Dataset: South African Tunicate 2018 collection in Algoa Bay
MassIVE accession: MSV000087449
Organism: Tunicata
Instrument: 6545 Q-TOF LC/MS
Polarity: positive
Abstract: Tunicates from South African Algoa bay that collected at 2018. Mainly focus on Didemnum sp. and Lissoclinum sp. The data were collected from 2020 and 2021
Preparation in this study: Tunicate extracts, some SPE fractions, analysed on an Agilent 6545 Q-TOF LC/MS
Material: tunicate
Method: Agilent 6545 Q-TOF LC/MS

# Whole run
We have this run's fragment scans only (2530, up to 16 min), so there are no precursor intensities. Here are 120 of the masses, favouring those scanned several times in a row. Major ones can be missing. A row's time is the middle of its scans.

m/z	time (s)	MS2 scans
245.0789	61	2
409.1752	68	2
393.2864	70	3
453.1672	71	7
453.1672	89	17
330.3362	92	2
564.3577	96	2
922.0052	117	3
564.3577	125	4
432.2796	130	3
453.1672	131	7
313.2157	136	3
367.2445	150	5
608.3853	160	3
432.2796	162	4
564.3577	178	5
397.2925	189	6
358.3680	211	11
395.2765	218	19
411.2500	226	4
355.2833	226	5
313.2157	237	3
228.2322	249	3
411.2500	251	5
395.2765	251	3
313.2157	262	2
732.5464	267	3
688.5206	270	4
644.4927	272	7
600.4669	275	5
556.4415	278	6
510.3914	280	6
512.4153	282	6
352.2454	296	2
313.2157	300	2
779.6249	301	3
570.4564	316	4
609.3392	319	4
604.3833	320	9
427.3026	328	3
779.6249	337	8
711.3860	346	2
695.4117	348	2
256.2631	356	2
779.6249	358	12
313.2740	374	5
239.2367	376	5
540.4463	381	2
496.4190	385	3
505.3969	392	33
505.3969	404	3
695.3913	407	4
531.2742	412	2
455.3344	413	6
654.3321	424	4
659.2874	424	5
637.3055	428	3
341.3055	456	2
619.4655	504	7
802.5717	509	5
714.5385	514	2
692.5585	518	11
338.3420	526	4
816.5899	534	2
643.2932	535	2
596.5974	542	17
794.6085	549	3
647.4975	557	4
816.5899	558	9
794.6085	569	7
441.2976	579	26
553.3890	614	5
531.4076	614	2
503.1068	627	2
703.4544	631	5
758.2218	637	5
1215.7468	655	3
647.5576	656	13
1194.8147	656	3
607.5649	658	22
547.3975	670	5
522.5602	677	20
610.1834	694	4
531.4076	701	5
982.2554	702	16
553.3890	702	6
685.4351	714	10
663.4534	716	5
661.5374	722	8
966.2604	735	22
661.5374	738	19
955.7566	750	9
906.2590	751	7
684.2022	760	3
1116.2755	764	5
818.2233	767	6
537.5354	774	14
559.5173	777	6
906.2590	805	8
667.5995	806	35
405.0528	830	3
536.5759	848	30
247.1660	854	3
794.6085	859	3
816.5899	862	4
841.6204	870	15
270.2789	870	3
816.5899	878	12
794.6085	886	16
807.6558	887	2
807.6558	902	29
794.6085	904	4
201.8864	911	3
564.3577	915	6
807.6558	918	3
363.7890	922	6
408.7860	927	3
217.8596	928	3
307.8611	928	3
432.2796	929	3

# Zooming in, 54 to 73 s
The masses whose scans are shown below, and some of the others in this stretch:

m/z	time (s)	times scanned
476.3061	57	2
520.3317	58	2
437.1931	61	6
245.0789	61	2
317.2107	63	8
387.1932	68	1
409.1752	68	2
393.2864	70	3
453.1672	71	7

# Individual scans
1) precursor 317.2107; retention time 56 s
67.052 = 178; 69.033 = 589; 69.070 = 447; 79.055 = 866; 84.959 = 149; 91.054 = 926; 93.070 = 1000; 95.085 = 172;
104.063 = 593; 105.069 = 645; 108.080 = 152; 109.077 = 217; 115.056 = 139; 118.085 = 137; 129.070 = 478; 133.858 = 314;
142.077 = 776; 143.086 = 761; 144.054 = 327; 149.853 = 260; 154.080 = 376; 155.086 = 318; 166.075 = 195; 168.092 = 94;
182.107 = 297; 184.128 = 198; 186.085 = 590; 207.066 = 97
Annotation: Composition C20H29O3+; not identified further. (p = 0.99).
Annotated peaks:
  155.086 C12H11+
  143.086 C11H11+
  142.077 C11H10+•
  129.070 C10H9+
  105.069 C8H9+
  104.063 C8H8+•
  95.085 C7H11+
  93.070 C7H9+
  91.054 C7H7+
  79.055 C6H7+
  69.070 C5H9+
  69.033 C4H5O+

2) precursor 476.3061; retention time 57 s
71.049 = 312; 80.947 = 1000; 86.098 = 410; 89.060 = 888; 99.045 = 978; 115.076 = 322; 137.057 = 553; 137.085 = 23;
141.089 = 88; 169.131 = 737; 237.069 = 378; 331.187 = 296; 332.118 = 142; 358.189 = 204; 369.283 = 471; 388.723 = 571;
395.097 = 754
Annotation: Ion formula probably C20H46NO11+. Some main peaks are unassigned, so the spectrum may be mixed.

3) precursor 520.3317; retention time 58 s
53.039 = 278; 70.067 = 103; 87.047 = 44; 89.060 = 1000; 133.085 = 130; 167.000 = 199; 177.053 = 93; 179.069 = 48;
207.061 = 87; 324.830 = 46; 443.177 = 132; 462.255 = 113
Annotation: Likely undecaethylene glycol, OCCOCCOCCOCCOCCOCCOCCOCCOCCOCCOCCO (C22H46O12, [M+NH4]+). (p = 0.87).
Possible structures for C22H46O12 [M+NH4]+ (probability):
  undecaethylene glycol, OCCOCCOCCOCCOCCOCCOCCOCCOCCOCCOCCO, p=0.87
  CCOC(O)COCCOCCOCCOCCOCCOCCOCCOCCOCCO, p=0.04
  something else, p=0.09
Annotated peaks:
  462.255 C18H40NO12+ (loss of C4H10)
  133.085 C6H13O3+ (*CCOCCOCCO)
  89.060 C4H9O2+ (*CCOCCO)
  53.039 C4H5+

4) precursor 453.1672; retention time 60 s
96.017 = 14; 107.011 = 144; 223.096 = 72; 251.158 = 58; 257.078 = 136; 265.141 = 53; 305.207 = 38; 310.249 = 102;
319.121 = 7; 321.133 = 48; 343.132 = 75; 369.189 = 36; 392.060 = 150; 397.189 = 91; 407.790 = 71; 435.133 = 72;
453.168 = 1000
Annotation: Ion formula probably C24H30KO6+. A better scan would help confirm this.

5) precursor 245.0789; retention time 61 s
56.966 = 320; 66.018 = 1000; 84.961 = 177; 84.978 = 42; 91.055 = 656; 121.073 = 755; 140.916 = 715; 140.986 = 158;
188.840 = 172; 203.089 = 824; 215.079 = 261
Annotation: Ion formula probably C12H14NaO4+. A better scan would help confirm this. Some main peaks are unassigned, so the spectrum may be mixed.

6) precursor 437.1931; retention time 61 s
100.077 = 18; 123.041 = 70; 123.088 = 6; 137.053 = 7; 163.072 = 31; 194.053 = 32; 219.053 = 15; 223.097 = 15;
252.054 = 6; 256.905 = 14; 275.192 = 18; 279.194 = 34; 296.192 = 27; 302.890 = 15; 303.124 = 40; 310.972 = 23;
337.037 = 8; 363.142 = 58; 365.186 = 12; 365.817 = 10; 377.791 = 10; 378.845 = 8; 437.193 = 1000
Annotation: Ion formula probably C24H30NaO6+. A better scan would help confirm this.

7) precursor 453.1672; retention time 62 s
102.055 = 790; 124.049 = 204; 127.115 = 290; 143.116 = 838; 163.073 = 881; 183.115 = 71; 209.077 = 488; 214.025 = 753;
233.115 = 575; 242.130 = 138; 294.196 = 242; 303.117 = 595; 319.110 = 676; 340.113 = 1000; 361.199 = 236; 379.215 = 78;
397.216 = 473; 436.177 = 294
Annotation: Ion formula probably C24H30KO6+. A better scan would help confirm this. Some main peaks are unassigned, so the spectrum may be mixed.

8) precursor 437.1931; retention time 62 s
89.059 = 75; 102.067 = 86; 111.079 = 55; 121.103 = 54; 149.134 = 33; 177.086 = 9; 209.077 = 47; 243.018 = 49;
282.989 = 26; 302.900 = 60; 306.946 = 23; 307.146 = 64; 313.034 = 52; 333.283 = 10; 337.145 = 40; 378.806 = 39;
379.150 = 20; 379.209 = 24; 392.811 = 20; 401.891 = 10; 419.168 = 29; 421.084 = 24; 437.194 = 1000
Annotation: Ion formula probably C24H30NaO6+. A better scan would help confirm this.

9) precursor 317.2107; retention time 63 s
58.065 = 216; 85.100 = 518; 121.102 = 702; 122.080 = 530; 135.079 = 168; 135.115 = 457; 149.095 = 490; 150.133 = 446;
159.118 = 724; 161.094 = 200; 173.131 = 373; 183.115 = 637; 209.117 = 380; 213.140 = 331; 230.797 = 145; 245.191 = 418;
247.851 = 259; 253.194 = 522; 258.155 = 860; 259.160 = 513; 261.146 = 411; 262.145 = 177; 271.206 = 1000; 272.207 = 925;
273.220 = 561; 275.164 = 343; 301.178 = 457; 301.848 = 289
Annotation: Mass differences fit C3H6 to 275.164, CO2 to 273.220, CH2O2 to 271.206, CH2O2 + H2O to 253.194. Small ions: 159.118 C12H15+, 121.102 C9H13+, 85.100 C6H13+, 58.065 C3H8N+. No confident formula. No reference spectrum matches.

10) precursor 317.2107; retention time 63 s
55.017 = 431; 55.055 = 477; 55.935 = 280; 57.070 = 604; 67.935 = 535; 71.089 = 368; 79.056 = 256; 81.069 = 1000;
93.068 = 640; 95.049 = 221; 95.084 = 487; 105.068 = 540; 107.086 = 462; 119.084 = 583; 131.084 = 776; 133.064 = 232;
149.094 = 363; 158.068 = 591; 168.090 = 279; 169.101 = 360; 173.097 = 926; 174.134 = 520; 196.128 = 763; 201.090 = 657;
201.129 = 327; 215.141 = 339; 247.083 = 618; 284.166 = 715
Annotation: Ion formula probably C20H29O3+.

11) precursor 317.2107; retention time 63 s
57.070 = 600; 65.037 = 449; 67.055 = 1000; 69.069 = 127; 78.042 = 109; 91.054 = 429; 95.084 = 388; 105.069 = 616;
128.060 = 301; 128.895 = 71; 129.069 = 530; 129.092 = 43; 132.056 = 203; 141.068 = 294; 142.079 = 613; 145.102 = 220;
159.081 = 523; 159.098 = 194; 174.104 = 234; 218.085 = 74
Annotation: C20H29O3+; most likely C20H28O3 as [M+H]+. No structure assigned. (p = 0.72).
Possible structures (probability):
  PGI2, CCCCCC(O)C=CC1C(O)CC2OC(=CCCCC(=O)O)CC21 as [M+H-2H2O]+, p=0.17
  cespitularin F, C=C1CCC2CCC3=C(C(=O)C(C(C)=CC(O)C1)C3O)C2(C)C as [M+H]+, p=0.08
  15-deoxy-PGJ2, CCCCCC=CC=C1C(=O)C=CC1CC=CCCCC(=O)O as [M+H]+, p=0.07
  something else, p=0.68
Annotated peaks:
  174.104 C12H14O+•
  145.102 C11H13+
  129.069 C10H9+
  105.069 C8H9+
  91.054 C7H7+
  69.069 C5H9+
  67.055 C5H7+
  57.070 C4H9+

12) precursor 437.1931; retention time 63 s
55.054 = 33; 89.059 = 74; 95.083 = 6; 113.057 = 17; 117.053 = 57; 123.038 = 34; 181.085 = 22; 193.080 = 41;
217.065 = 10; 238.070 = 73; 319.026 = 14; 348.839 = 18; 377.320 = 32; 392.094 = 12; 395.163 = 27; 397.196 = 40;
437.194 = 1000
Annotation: Ion formula probably C24H30NaO6+. A better scan would help confirm this.

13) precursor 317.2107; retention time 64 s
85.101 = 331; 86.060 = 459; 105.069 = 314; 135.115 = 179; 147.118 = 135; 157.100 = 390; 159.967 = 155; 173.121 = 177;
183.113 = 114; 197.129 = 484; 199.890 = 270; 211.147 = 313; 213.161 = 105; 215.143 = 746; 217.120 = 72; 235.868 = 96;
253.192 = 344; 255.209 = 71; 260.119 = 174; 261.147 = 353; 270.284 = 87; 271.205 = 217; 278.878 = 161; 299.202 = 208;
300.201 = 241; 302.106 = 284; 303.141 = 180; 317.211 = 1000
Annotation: Composition C20H29O3+; not identified further.

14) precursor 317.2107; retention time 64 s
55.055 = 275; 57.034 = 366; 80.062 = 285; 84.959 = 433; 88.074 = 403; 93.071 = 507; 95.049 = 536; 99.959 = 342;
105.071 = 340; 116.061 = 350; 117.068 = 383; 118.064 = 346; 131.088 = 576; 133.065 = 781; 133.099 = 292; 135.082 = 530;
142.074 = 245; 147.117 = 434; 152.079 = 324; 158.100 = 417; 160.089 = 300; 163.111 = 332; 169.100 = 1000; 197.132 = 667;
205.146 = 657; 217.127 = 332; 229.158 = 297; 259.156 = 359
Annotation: Composition C20H29O3+; not identified further.

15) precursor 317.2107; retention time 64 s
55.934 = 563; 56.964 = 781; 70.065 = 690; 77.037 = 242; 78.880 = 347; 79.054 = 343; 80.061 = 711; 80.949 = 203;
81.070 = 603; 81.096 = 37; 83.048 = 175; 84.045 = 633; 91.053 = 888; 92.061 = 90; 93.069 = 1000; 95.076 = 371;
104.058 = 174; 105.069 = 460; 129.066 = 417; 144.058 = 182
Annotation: Small ions: 105.069 C8H9+, 91.053 C7H7+, 81.070 C6H9+, 79.054 C6H7+, 70.065 C4H8N+. No confident formula. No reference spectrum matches.

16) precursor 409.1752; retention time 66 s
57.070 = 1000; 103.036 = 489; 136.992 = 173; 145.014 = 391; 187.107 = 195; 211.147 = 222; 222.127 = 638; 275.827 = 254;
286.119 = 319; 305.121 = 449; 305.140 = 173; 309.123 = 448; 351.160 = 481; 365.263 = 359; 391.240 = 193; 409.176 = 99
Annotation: Ion formula probably C23H25N2O5+. A better scan would help confirm this. (p = 0.72).
Annotated peaks:
  409.176 C23H25N2O5+ precursor
  351.160 C22H23O4+ (loss of CH2N2O)
  309.123 C18H17N2O3+
  305.140 C17H21O5+
  286.119 C17H18O4+•
  222.127 C16H16N+
  211.147 C16H19+
  187.107 C8H15N2O3+
  145.014 C5H5O5+
  57.070 C4H9+

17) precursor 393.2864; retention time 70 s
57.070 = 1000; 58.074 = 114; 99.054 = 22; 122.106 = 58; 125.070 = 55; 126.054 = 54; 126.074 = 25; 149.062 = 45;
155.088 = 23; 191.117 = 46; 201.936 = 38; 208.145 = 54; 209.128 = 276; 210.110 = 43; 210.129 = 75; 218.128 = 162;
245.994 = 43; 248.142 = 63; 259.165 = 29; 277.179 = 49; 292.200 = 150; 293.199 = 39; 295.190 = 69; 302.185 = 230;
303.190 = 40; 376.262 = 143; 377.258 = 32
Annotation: [M+NH4]+ of C21H33N3O3; best candidate, uncertain: CC(C)(C)C(=O)Nc1cc(NC(=O)C(C)(C)C)cc(NC(=O)C(C)(C)C)c1. (p = 0.68).
Possible structures for C21H33N3O3 [M+NH4]+ (probability):
  CC(C)(C)C(=O)Nc1cc(NC(=O)C(C)(C)C)cc(NC(=O)C(C)(C)C)c1, p=0.68
  CC(C)(C)C(=O)Nc1cccc(NC(=O)C(C)(C)C)c1NC(=O)C(C)(C)C, p=0.04
  something else, p=0.28
Annotated peaks:
  292.200 C16H26N3O2+
  277.179 C17H25O3+
  218.128 C12H16N3O+
  209.128 C11H17N2O2+
  208.145 C11H18N3O+
  191.117 C11H15N2O+
  126.054 C6H8NO2+
  125.070 C6H9N2O+
  57.070 C4H9+

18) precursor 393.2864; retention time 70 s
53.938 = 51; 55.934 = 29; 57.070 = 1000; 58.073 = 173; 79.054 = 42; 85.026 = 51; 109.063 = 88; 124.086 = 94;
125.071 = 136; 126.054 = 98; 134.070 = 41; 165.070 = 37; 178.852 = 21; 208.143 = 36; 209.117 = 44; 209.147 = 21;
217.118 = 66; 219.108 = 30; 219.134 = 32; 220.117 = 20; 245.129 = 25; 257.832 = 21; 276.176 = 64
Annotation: Ion formula probably C21H37N4O3+. This ion alone may not settle the call. (p = 0.65).
Annotated peaks:
  209.117 C12H17O3+
  134.070 C7H8N3+
  126.054 C6H8NO2+
  125.071 C6H9N2O+
  79.054 C6H7+
  57.070 C4H9+

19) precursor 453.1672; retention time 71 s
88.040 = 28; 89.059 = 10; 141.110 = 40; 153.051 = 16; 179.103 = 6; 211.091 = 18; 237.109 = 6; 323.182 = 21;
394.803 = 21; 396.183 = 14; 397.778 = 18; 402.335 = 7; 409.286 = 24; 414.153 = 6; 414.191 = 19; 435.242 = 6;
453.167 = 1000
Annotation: Ion formula probably C24H30KO6+. A better scan would help confirm this.

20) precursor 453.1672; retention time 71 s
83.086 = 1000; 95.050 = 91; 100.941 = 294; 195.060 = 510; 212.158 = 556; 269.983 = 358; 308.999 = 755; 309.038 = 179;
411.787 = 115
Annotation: Ion formula probably C24H30KO6+. A better scan would help confirm this. Some main peaks are unassigned, so the spectrum may be mixed.

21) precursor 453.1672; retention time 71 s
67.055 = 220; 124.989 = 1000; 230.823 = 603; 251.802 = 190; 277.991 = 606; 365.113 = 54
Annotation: Ion formula probably C24H30KO6+. A better scan would help confirm this. Some main peaks are unassigned, so the spectrum may be mixed.

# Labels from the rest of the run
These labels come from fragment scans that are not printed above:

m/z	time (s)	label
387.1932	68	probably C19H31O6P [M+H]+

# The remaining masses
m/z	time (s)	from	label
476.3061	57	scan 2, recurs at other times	tentatively C20H46NO11+ (the spectrum may be mixed) (perhaps background, or a peak's tail)
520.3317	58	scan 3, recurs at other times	likely undecaethylene glycol, C22H46O12 [M+NH4]+, usually a lab contaminant (perhaps background, or a peak's tail)
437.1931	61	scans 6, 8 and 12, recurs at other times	tentatively C24H30NaO6+ (perhaps background, or a peak's tail)
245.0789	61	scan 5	tentatively C12H14NaO4+ (the spectrum may be mixed)
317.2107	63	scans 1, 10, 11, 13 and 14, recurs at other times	probably C20H28O3 [M+H]+ (perhaps background, or a peak's tail)
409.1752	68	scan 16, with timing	tentatively C23H25N2O5+, though it may just be [M+Na]+ of the molecule that gives 387.1932 (C19H31O6P)
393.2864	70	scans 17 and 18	tentatively CC(C)(C)C(=O)Nc1cc(NC(=O)C(C)(C)C)cc(NC(=O)C(C)(C)C)c1, C21H33N3O3 [M+NH4]+, usually a lab contaminant
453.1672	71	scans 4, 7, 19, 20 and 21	tentatively C24H30KO6+